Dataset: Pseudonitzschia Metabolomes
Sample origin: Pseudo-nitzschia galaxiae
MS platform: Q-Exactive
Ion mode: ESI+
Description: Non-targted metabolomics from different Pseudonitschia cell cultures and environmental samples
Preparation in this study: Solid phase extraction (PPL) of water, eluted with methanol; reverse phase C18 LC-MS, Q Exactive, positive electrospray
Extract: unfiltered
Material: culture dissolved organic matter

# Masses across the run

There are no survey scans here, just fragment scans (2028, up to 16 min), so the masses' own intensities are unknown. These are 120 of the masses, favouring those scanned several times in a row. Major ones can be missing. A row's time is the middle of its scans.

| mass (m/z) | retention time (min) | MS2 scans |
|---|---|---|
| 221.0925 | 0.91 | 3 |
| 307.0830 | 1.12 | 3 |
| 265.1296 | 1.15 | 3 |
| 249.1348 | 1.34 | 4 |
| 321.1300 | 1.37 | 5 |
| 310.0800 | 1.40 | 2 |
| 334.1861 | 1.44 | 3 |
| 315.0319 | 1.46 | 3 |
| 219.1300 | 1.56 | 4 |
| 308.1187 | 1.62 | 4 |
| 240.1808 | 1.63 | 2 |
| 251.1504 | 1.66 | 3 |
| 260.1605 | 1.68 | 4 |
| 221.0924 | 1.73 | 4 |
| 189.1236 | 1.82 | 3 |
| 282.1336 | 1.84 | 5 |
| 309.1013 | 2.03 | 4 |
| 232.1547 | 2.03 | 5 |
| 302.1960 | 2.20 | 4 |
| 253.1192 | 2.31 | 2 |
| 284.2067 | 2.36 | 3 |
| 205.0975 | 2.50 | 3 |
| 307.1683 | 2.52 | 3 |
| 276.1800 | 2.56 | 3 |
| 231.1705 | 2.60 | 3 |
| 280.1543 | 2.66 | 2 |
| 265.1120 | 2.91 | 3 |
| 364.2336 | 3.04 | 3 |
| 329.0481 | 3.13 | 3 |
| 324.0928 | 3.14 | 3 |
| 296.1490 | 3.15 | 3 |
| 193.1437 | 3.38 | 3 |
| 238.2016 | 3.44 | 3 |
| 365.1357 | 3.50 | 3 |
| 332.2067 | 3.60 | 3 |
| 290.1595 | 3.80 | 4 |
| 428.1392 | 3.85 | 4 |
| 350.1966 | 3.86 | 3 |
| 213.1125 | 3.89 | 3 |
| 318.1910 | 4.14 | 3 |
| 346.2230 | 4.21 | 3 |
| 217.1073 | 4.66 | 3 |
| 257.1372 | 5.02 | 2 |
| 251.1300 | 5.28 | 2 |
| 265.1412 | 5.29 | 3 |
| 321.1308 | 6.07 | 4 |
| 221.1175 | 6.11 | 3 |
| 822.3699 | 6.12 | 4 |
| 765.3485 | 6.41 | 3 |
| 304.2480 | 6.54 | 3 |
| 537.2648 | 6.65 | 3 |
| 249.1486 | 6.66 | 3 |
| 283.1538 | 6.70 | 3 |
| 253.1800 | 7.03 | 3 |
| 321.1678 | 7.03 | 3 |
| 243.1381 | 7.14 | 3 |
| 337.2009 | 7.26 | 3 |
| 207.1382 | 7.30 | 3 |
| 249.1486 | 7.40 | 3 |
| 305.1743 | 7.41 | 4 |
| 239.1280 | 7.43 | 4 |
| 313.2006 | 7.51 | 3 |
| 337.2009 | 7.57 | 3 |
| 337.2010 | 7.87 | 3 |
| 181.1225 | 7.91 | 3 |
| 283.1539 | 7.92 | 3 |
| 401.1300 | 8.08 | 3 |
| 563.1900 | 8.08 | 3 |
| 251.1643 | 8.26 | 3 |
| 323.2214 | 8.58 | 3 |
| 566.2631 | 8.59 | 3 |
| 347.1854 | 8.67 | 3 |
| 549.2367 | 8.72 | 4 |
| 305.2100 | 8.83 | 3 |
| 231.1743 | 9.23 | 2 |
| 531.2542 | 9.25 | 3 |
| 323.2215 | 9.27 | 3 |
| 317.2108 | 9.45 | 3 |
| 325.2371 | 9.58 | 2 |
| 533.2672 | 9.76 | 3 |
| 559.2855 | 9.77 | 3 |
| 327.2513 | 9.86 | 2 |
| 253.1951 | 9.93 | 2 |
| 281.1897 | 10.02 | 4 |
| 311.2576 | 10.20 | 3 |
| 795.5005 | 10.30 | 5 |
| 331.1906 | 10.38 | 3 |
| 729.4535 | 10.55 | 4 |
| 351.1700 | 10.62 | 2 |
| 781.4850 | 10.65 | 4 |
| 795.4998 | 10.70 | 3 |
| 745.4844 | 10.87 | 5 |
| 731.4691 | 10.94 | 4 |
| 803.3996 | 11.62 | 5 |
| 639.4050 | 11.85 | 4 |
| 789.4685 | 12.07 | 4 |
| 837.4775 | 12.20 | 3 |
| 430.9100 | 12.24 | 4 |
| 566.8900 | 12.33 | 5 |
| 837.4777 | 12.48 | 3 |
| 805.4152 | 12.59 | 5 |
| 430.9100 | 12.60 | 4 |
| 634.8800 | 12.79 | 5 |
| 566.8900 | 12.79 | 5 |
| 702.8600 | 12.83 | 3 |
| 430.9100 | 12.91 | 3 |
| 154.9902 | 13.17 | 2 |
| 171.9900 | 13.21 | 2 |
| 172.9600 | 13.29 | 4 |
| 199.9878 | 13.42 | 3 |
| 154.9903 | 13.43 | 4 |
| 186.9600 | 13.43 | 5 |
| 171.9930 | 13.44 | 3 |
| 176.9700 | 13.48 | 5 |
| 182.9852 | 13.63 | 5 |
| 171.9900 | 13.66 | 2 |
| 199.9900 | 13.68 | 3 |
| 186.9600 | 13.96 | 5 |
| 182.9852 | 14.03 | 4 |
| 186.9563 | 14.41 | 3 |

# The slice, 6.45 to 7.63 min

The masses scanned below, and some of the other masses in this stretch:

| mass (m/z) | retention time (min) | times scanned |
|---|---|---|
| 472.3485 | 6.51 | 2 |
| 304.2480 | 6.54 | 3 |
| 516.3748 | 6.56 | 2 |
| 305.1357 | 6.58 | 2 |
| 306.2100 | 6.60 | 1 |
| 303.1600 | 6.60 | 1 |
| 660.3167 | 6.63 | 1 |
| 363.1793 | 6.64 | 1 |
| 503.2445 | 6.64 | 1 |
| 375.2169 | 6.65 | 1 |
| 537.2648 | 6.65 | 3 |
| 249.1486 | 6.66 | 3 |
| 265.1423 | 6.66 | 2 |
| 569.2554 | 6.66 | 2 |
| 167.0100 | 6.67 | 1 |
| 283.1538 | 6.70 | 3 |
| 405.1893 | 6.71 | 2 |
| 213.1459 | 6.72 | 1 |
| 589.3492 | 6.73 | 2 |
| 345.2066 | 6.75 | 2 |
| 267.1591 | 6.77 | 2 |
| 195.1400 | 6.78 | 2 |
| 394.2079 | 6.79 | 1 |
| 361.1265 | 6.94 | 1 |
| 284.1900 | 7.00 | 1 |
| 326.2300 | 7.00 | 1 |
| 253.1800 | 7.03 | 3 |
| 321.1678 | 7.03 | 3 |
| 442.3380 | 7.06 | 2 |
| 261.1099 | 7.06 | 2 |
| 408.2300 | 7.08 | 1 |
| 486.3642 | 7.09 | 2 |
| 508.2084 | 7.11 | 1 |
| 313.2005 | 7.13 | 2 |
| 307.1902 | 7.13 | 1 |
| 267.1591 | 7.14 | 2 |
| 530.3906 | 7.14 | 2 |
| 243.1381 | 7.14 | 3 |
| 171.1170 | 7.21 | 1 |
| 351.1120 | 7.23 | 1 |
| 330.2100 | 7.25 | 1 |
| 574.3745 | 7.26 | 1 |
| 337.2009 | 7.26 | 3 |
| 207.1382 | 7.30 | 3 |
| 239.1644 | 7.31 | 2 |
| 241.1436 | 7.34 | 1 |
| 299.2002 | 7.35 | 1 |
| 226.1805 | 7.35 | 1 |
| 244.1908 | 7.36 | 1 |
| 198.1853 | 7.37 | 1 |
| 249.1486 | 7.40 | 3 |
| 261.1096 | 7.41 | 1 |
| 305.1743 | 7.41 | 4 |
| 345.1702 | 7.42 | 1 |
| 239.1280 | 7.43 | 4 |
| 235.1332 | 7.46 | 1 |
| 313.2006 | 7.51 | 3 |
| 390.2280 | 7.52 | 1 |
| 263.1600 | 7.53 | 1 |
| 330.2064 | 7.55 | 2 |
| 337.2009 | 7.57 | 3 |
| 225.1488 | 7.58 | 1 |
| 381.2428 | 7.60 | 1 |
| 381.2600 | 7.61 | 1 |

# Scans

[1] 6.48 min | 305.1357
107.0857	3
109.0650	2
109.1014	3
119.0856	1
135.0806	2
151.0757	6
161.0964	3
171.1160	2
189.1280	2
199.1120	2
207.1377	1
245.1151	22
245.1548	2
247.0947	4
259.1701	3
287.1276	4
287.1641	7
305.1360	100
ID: C15H22NaO5+; most likely C15H22O5 as [M+Na]+. No structure assigned. A better scan would help confirm this. Estimated probability 0.80.
Assigned peaks:
- 107.0857 = C8H11+ loss of C7H11NaO5
- 109.0650 = C7H9O+ loss of C8H13NaO4
- 109.1014 = C8H13+ loss of C7H9NaO5
- 119.0856 = C9H11+ loss of C6H11NaO5
- 135.0806 = C9H11O+ loss of C6H11NaO4
- 151.0757 = C9H11O2+ loss of C6H11NaO3
- 161.0964 = C11H13O+ loss of C4H9NaO4
- 189.1280 = C13H17O+ loss of C2H5NaO4
- 199.1120 = C14H15O+
- 207.1377 = C13H19O2+ loss of C2H3NaO3
- 245.1151 = C13H18NaO3+ loss of C2H4O2
- 247.0947 = C12H16NaO4+ loss of C3H6O
- 305.1360 = C15H22NaO5+ (precursor)

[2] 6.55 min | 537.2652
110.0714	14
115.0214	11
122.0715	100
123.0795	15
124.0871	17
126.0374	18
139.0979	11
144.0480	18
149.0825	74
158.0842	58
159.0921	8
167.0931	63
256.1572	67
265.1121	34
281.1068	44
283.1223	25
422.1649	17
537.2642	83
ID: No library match. No confident formula. Low-mass fragments fit 167.0931 C7H11N4O+, 159.0921 C10H11N2+, 149.0825 C7H9N4+, 139.0979 C6H11N4+, 124.0871 C6H10N3+, 122.0715 C6H8N3+, 110.0714 C5H8N3+.

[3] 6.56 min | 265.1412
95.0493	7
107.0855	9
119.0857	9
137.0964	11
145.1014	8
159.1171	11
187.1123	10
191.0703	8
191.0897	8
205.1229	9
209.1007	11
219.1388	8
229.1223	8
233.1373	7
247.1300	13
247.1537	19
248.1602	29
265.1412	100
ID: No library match. No confident formula. Neutral losses: H2O to 247.1300. Low-mass fragments fit 137.0964 C9H13O+, 107.0855 C8H11+, 95.0493 C6H7O+.

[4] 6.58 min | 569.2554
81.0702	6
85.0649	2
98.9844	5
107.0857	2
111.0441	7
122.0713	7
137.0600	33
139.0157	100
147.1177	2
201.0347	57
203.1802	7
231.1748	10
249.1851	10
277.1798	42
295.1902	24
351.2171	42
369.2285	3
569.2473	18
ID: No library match. No confident formula. Low-mass fragments fit 122.0713 C6H8N3+, 111.0441 C6H7O2+, 81.0702 C6H9+.

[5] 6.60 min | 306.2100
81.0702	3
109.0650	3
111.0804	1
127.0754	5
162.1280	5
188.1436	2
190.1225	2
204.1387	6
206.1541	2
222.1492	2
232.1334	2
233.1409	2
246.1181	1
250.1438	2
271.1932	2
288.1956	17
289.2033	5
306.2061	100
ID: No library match. No confident formula. Low-mass fragments fit 81.0702 C6H9+.

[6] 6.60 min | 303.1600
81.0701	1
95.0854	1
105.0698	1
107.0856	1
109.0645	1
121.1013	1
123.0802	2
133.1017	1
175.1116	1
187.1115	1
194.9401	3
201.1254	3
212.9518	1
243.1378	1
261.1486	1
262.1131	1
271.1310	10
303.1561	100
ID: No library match. No confident formula. Neutral losses: C2H2O to 261.1486. Low-mass fragments fit 133.1017 C10H13+, 123.0802 C8H11O+, 121.1013 C9H13+, 107.0856 C8H11+, 105.0698 C8H9+, 95.0854 C7H11+, 81.0701 C6H9+.

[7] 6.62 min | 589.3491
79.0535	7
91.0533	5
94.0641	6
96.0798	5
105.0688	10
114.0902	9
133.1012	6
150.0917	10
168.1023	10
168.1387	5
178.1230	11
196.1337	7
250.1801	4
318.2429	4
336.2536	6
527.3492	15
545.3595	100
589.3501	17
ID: Tentative composition C32H49N2O8+. Estimated probability 0.79.
Assigned peaks:
- 79.0535 = C6H7+
- 133.1012 = C10H13+
- 150.0917 = C9H12NO+
- 168.1023 = C9H14NO2+
- 168.1387 = C10H18NO+
- 178.1230 = C11H16NO+
- 196.1337 = C11H18NO2+
- 250.1801 = C15H24NO2+
- 318.2429 = C20H32NO2+
- 336.2536 = C20H34NO3+
- 527.3492 = C31H47N2O5+ loss of CH2O3
- 545.3595 = C31H49N2O6+ loss of CO2
- 589.3501 = C32H49N2O8+ (precursor)

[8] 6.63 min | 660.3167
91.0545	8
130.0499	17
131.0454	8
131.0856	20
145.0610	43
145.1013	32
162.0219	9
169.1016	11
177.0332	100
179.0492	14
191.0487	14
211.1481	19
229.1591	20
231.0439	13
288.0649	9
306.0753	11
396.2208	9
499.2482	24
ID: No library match. Tentative formulas, best first: C30H50N3O11S+, score 0.38. Low-mass fragments fit 169.1016 C13H13+, 145.1013 C11H13+, 145.0610 C5H9N2O3+, 131.0856 C10H11+, 130.0499 C5H8NO3+, 91.0545 C7H7+.

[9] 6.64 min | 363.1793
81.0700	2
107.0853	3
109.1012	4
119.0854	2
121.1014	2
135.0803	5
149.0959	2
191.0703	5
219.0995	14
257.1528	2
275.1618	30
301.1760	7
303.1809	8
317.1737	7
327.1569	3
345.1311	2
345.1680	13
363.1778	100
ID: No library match. Tentative formulas, best first: C18H28NaO6+, score 0.24. Neutral losses: H2O to 345.1680, CH2O2 to 317.1737. Low-mass fragments fit 135.0803 C9H11O+, 121.1014 C9H13+, 119.0854 C9H11+, 109.1012 C8H13+, 107.0853 C8H11+, 81.0700 C6H9+.

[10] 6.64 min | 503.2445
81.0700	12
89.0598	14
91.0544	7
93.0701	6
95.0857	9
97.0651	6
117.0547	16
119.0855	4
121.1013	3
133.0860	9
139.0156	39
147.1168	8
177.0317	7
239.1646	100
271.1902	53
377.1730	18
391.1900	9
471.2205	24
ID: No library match. No confident formula. Low-mass fragments fit 147.1168 C11H15+, 133.0860 C6H13O3+, 117.0547 C5H9O3+, 97.0651 C6H9O+, 95.0857 C7H11+, 93.0701 C7H9+, 91.0544 C7H7+, 89.0598 C4H9O2+, 81.0700 C6H9+.

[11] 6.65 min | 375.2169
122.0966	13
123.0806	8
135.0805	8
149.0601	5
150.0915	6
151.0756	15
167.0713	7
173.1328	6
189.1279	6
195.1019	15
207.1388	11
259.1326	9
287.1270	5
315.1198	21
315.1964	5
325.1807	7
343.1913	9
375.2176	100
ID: C22H31O5+; most likely C22H30O5 as [M+H]+. No structure assigned. Estimated probability 0.79.
Assigned peaks:
- 123.0806 = C8H11O+
- 135.0805 = C9H11O+
- 149.0601 = C9H9O2+
- 151.0756 = C9H11O2+
- 167.0713 = C9H11O3+
- 173.1328 = C13H17+
- 189.1279 = C13H17O+ loss of C9H14O4
- 195.1019 = C11H15O3+ loss of C11H16O2
- 207.1388 = C13H19O2+ loss of C9H12O3
- 259.1326 = C16H19O3+ loss of C6H12O2
- 287.1270 = C17H19O4+ loss of C5H12O
- 315.1964 = C20H27O3+ loss of C2H4O2
- 325.1807 = C21H25O3+
- 343.1913 = C21H27O4+ loss of CH4O
- 375.2176 = C22H31O5+ (precursor)

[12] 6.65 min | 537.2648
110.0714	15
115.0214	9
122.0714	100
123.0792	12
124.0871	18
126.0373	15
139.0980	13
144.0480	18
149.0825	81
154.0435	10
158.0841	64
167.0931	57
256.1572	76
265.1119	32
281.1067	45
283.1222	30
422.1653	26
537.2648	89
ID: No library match. Tentative formulas, best first: C28H37N6O3S+, score 0.09. Low-mass fragments fit 167.0931 C7H11N4O+, 149.0825 C7H9N4+, 139.0980 C6H11N4+, 124.0871 C6H10N3+, 122.0714 C6H8N3+, 110.0714 C5H8N3+. Possible markers: 110.0714 (histidine immonium).

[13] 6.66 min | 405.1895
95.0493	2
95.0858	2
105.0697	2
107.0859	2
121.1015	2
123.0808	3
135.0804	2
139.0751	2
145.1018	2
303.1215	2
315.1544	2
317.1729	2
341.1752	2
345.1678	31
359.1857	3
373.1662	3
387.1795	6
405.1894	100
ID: Tentative composition C22H29O7+. A better scan would help confirm this.

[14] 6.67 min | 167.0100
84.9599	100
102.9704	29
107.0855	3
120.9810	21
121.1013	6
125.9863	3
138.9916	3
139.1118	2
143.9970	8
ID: Probably not a sample metabolite as such: calcium adduct ion, CaC3H8N2O2Na+. Estimated probability 0.86.

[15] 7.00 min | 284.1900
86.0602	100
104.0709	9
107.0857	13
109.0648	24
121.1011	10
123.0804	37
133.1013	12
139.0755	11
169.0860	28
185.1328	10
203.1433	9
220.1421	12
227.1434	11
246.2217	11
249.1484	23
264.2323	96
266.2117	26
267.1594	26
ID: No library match. No confident formula. Low-mass fragments fit 133.1013 C10H13+, 121.1011 C9H13+, 107.0857 C8H11+.

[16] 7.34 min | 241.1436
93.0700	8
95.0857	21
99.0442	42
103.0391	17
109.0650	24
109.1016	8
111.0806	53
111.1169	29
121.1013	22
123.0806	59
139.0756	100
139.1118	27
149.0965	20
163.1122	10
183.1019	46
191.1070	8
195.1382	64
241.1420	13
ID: C13H21O4+; most likely C13H20O4 as [M+H]+. No structure assigned. Estimated probability 0.84.
Assigned peaks:
- 93.0700 = C7H9+ loss of C6H12O4
- 95.0857 = C7H11+ loss of C6H10O4
- 99.0442 = C5H7O2+ loss of C8H14O2
- 103.0391 = C4H7O3+ loss of C9H14O
- 109.0650 = C7H9O+ loss of C6H12O3
- 109.1016 = C8H13+ loss of C5H8O4
- 111.0806 = C7H11O+ loss of C6H10O3
- 111.1169 = C8H15+ loss of C5H6O4
- 121.1013 = C9H13+ loss of C4H8O4
- 123.0806 = C8H11O+ loss of C5H10O3
- 139.0756 = C8H11O2+ loss of C5H10O2
- 139.1118 = C9H15O+ loss of C4H6O3
- 149.0965 = C10H13O+ loss of C3H8O3
- 163.1122 = C11H15O+ loss of C2H6O3
- 183.1019 = C10H15O3+ loss of C3H6O
- 191.1070 = C12H15O2+
- 195.1382 = C12H19O2+ loss of CH2O2
- 241.1420 = C13H21O4+ (precursor)

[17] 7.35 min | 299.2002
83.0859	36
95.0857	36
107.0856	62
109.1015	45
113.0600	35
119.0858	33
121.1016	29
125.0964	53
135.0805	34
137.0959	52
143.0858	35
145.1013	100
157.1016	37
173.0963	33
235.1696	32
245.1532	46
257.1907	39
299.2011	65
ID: The ion is C20H27O2+. Estimated probability 0.95.
Assigned peaks:
- 83.0859 = C6H11+
- 95.0857 = C7H11+
- 107.0856 = C8H11+ loss of C12H16O2
- 109.1015 = C8H13+ loss of C12H14O2
- 113.0600 = C6H9O2+ loss of C14H18
- 119.0858 = C9H11+ loss of C11H16O2
- 121.1016 = C9H13+ loss of C11H14O2
- 125.0964 = C8H13O+ loss of C12H14O
- 135.0805 = C9H11O+ loss of C11H16O
- 137.0959 = C9H13O+ loss of C11H14O
- 143.0858 = C11H11+ loss of C9H16O2
- 145.1013 = C11H13+ loss of C9H14O2
- 157.1016 = C12H13+ loss of C8H14O2
- 173.0963 = C12H13O+ loss of C8H14O
- 235.1696 = C15H23O2+ loss of C5H4
- 245.1532 = C16H21O2+ loss of C4H6
- 257.1907 = C18H25O+ loss of C2H2O
- 299.2011 = C20H27O2+ (precursor)
Chance of each structure for C20H28O3 [M+H-H2O]+:
- CC(C=C=C1C(C)(C)CC(O)CC1(C)O)=CC=CC(C)=CC=O: 6%
- 5,6-epoxyretinoate, CC(C=CC12OC1(C)CCCC2(C)C)=CC=CC(C)=CC(=O)O: 5%
- hydroxyretinoate, CC(C=CC1=C(C)C(O)CCC1(C)C)=CC=CC(C)=CC(=O)O: 4%
- none of these: 85%

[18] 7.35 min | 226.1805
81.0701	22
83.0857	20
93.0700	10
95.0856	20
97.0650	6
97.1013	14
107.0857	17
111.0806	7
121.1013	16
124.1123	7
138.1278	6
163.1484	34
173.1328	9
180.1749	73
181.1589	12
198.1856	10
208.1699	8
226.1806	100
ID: Level 3: related to the [M+H-H2O]+ ion of Brassylic acid, O=C(O)CCCCCCCCCCCC(=O)O, with +HN -O (-0.9840 Da). (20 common, 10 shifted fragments) That gives C13H24NO2+. Reads as O replaced by NH (such as acid to amide). The link is tentative.
Assigned peaks:
- 81.0701 = C6H9+ loss of C7H15NO2
- 83.0857 = C6H11+ loss of C7H13NO2
- 93.0700 = C7H9+ loss of C6H15NO2
- 95.0856 = C7H11+ loss of C6H13NO2
- 97.0650 = C6H9O+ loss of C7H15NO
- 97.1013 = C7H13+ loss of C6H11NO2
- 107.0857 = C8H11+ loss of C5H13NO2
- 111.0806 = C7H11O+ loss of C6H13NO
- 121.1013 = C9H13+ loss of C4H11NO2
- 124.1123 = C8H14N+ loss of C5H10O2
- 138.1278 = C9H16N+ loss of C4H8O2
- 163.1484 = C12H19+ loss of CH5NO2
- 173.1328 = C13H17+ loss of 2 H2O + NH3
- 180.1749 = C12H22N+ loss of CH2O2
- 181.1589 = C12H21O+ loss of CH3NO
- 208.1699 = C13H22NO+ loss of H2O
- 226.1806 = C13H24NO2+ (precursor)

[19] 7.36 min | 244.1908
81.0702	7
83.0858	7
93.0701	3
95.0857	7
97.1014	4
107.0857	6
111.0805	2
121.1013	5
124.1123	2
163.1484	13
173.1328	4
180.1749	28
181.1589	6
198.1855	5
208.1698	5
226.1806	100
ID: C13H26NO3+; most likely C13H25NO3 as [M+H]+. No structure assigned. Estimated probability 0.99. Likely class: Fatty Acyls.
Assigned peaks:
- 81.0702 = C6H9+ loss of C7H17NO3
- 83.0858 = C6H11+ loss of C7H15NO3
- 95.0857 = C7H11+ loss of C6H15NO3
- 97.1014 = C7H13+ loss of C6H13NO3
- 107.0857 = C8H11+
- 121.1013 = C9H13+
- 163.1484 = C12H19+
- 180.1749 = C12H22N+ loss of CH2O2 + H2O
- 181.1589 = C12H21O+ loss of CH5NO2
- 198.1855 = C12H24NO+ loss of CH2O2
- 208.1698 = C13H22NO+ loss of 2 H2O
- 226.1806 = C13H24NO2+ loss of H2O
Chance of each structure for C13H25NO3 [M+H]+:
- 13-amino-13-oxotridecanoic acid, NC(=O)CCCCCCCCCCCC(=O)O (in silico): 21%
- none of these: 79%

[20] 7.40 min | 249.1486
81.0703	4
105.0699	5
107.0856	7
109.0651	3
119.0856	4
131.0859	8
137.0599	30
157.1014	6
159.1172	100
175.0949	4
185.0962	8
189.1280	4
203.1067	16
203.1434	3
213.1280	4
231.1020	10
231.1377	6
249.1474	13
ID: The ion is C15H21O3+. Estimated probability 1.00.
Assigned peaks:
- 81.0703 = C6H9+ loss of C9H12O3
- 105.0699 = C8H9+ loss of C7H12O3
- 107.0856 = C8H11+ loss of C7H10O3
- 119.0856 = C9H11+ loss of C6H10O3
- 131.0859 = C10H11+ loss of C5H10O3
- 137.0599 = C8H9O2+ loss of C7H12O
- 157.1014 = C12H13+ loss of C3H8O3
- 159.1172 = C12H15+ loss of C3H6O3
- 185.0962 = C13H13O+
- 189.1280 = C13H17O+ loss of C2H4O2
- 203.1067 = C13H15O2+ loss of C2H6O
- 231.1377 = C15H19O2+ loss of H2O
- 249.1474 = C15H21O3+ (precursor)

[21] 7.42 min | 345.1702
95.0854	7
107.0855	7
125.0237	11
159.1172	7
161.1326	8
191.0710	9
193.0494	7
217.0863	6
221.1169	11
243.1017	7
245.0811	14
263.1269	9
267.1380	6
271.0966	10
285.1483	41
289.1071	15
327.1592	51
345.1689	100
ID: The ion is C20H25O5+. Estimated probability 1.00.
Assigned peaks:
- 95.0854 = C7H11+
- 107.0855 = C8H11+
- 125.0237 = C6H5O3+
- 159.1172 = C12H15+ loss of C8H10O5
- 161.1326 = C12H17+ loss of C8H8O5
- 191.0710 = C11H11O3+ loss of C9H14O2
- 193.0494 = C10H9O4+ loss of C10H16O
- 217.0863 = C13H13O3+ loss of C7H12O2
- 221.1169 = C13H17O3+ loss of C7H8O2
- 243.1017 = C15H15O3+ loss of C5H10O2
- 245.0811 = C14H13O4+ loss of C6H12O
- 267.1380 = C18H19O2+ loss of C2H6O3
- 271.0966 = C16H15O4+ loss of C4H10O
- 285.1483 = C18H21O3+ loss of C2H4O2
- 289.1071 = C16H17O5+ loss of C4H8
- 327.1592 = C20H23O4+ loss of H2O
- 345.1689 = C20H25O5+ (precursor)

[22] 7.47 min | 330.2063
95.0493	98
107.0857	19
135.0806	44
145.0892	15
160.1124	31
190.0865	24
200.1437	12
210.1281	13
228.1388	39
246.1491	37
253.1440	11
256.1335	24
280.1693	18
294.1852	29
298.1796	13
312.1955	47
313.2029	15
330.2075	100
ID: The ion is C20H28NO3+. Estimated probability 0.99.
Assigned peaks:
- 95.0493 = C6H7O+
- 107.0857 = C8H11+
- 135.0806 = C9H11O+ loss of C11H17NO2
- 145.0892 = C10H11N+•
- 160.1124 = C11H14N+ loss of C9H14O3
- 190.0865 = C11H12NO2+ loss of C9H16O
- 200.1437 = C14H18N+ loss of C6H10O3
- 210.1281 = C15H16N+ loss of C5H12O3
- 228.1388 = C15H18NO+ loss of C5H10O2
- 246.1491 = C15H20NO2+ loss of C5H8O
- 256.1335 = C16H18NO2+ loss of C4H10O
- 280.1693 = C19H22NO+
- 294.1852 = C20H24NO+ loss of 2 H2O
- 298.1796 = C19H24NO2+ loss of CH4O
- 312.1955 = C20H26NO2+ loss of H2O
- 313.2029 = C20H27NO2+•
- 330.2075 = C20H28NO3+ (precursor)

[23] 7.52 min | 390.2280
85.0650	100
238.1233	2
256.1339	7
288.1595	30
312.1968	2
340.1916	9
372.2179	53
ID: The ion is C22H32NO5+. Estimated probability 1.00.
Assigned peaks:
- 85.0650 = C5H9O+
- 256.1339 = C16H18NO2+ loss of C6H14O3
- 288.1595 = C17H22NO3+ loss of C5H10O2
- 340.1916 = C21H26NO3+
- 372.2179 = C22H30NO4+ loss of H2O

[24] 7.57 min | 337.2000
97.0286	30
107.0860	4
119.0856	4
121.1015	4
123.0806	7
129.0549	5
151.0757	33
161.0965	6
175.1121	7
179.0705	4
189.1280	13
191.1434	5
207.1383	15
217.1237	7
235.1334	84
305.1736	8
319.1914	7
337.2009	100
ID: C19H29O5+; most likely C19H28O5 as [M+H]+. No structure assigned. Estimated probability 0.82.
Assigned peaks:
- 97.0286 = C5H5O2+
- 107.0860 = C8H11+
- 119.0856 = C9H11+
- 121.1015 = C9H13+
- 123.0806 = C8H11O+
- 129.0549 = C6H9O3+
- 151.0757 = C9H11O2+ loss of C10H18O3
- 161.0965 = C11H13O+ loss of C8H16O4
- 175.1121 = C12H15O+ loss of C7H14O4
- 179.0705 = C10H11O3+ loss of C9H18O2
- 189.1280 = C13H17O+ loss of C6H12O4
- 191.1434 = C13H19O+ loss of C6H10O4
- 207.1383 = C13H19O2+ loss of C6H10O3
- 235.1334 = C14H19O3+ loss of C5H10O2
- 319.1914 = C19H27O4+ loss of H2O
- 337.2009 = C19H29O5+ (precursor)

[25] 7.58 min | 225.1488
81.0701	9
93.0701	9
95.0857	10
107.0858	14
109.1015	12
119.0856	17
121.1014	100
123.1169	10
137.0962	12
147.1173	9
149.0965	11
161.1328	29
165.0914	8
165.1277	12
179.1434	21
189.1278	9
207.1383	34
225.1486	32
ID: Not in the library, but it fragments like Walleminone (C=C1CC(O)C(O)C(C)C(=O)CC2C1CC2(C)C) offset by -28.0313 = -C2H4. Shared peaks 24, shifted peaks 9. Likely C13H20O3, observed as [M+H]+. Treat the relationship as a lead only.
Assigned peaks:
- 81.0701 = C6H9+ loss of C7H12O3
- 93.0701 = C7H9+ loss of C6H12O3
- 95.0857 = C7H11+ loss of C6H10O3
- 107.0858 = C8H11+ loss of C5H10O3
- 109.1015 = C8H13+ loss of C5H8O3
- 119.0856 = C9H11+ loss of C4H10O3
- 121.1014 = C9H13+ loss of C4H8O3
- 123.1169 = C9H15+ loss of C4H6O3
- 137.0962 = C9H13O+ loss of C4H8O2
- 147.1173 = C11H15+ loss of C2H6O3
- 149.0965 = C10H13O+ loss of C3H8O2
- 161.1328 = C12H17+ loss of CH2O2 + H2O
- 165.0914 = C10H13O2+ loss of C3H8O
- 165.1277 = C11H17O+ loss of C2H4O2
- 179.1434 = C12H19O+ loss of CH2O2
- 189.1278 = C13H17O+ loss of 2 H2O
- 207.1383 = C13H19O2+ loss of H2O
- 225.1486 = C13H21O3+ (precursor)

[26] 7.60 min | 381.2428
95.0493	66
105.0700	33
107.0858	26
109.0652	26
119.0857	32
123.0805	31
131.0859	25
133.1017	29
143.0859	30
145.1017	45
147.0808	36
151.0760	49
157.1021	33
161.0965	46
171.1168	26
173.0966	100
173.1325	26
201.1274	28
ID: The ion is C25H33O3+. Estimated probability 0.96.
Assigned peaks:
- 95.0493 = C6H7O+
- 105.0700 = C8H9+
- 107.0858 = C8H11+
- 109.0652 = C7H9O+
- 119.0857 = C9H11+
- 123.0805 = C8H11O+
- 131.0859 = C10H11+
- 133.1017 = C10H13+
- 143.0859 = C11H11+
- 145.1017 = C11H13+
- 147.0808 = C10H11O+
- 151.0760 = C9H11O2+
- 157.1021 = C12H13+
- 161.0965 = C11H13O+
- 171.1168 = C13H15+
- 173.0966 = C12H13O+
- 173.1325 = C13H17+
- 201.1274 = C14H17O+ loss of C11H16O2

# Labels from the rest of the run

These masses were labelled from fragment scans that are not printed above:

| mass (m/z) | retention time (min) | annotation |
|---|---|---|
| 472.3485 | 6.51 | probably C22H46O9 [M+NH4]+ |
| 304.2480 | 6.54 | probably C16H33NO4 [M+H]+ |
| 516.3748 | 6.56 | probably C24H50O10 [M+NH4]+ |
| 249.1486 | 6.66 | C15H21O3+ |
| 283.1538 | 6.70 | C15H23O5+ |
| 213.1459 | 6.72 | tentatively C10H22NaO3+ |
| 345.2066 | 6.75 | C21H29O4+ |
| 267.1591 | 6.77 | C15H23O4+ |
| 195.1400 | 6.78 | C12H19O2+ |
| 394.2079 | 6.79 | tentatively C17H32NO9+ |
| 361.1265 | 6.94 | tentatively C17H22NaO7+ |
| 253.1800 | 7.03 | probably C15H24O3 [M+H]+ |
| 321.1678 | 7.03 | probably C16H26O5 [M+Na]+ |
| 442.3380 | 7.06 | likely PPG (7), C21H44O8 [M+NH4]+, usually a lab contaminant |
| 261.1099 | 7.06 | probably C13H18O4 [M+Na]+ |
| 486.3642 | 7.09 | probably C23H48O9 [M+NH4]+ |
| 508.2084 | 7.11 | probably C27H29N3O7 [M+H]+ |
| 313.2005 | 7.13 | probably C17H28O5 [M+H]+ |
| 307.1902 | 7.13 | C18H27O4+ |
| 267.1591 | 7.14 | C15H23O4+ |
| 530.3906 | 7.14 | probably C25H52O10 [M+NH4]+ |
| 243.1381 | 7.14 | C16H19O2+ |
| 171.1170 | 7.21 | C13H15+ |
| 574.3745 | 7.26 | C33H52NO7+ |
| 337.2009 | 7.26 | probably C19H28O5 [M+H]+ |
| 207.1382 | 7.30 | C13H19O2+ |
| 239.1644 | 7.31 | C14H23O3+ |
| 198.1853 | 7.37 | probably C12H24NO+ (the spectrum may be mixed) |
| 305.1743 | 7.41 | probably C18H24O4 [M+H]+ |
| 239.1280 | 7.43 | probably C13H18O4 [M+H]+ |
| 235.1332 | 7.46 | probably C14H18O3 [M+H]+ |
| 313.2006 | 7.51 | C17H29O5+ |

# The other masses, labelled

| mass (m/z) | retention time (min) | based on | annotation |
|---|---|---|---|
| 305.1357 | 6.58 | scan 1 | probably C15H22O5 [M+Na]+ |
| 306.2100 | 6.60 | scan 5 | unassigned |
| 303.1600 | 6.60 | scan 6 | unassigned |
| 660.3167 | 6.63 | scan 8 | unassigned |
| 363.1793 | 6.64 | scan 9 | unassigned |
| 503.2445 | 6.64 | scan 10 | unassigned |
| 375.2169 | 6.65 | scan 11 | probably C22H30O5 [M+H]+ |
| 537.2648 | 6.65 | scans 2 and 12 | unassigned |
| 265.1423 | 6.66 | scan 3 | unassigned |
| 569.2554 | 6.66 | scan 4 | unassigned |
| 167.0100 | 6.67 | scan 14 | probably a calcium adduct ion |
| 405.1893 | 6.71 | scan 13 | tentatively C22H29O7+ |
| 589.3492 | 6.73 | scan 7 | tentatively C32H49N2O8+ |
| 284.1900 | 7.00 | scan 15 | unassigned |
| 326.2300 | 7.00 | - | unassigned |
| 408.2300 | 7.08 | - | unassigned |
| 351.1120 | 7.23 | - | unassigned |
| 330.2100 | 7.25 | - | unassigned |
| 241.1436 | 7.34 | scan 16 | probably C13H20O4 [M+H]+ |
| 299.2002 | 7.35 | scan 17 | C20H27O2+ |
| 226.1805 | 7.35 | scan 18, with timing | probably [M+H-H2O]+ of the molecule that gives 244.1908 (C13H25NO3) |
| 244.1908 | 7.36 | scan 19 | probably C13H25NO3 [M+H]+ |
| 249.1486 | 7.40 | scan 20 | C15H21O3+ |
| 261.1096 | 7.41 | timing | probably [M+Na]+ of the molecule that gives 239.1280 (C13H18O4) |
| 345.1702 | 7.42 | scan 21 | C20H25O5+ |
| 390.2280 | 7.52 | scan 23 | C22H32NO5+ |
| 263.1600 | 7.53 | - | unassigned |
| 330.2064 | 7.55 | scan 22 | C20H28NO3+ |
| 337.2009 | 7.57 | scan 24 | probably C19H28O5 [M+H]+ |
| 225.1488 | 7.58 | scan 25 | probably C13H20O3 [M+H]+ |
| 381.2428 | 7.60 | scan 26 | C25H33O3+ |
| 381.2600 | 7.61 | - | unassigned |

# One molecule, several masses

- At 7.36 min, 2 masses probably come from one molecule, C13H25NO3: 244.1908 [M+H]+ and 226.1805 [M+H-H2O]+.
- At 7.43 min, 2 masses probably come from one molecule, C13H18O4: 239.1280 [M+H]+ and 261.1096 [M+Na]+.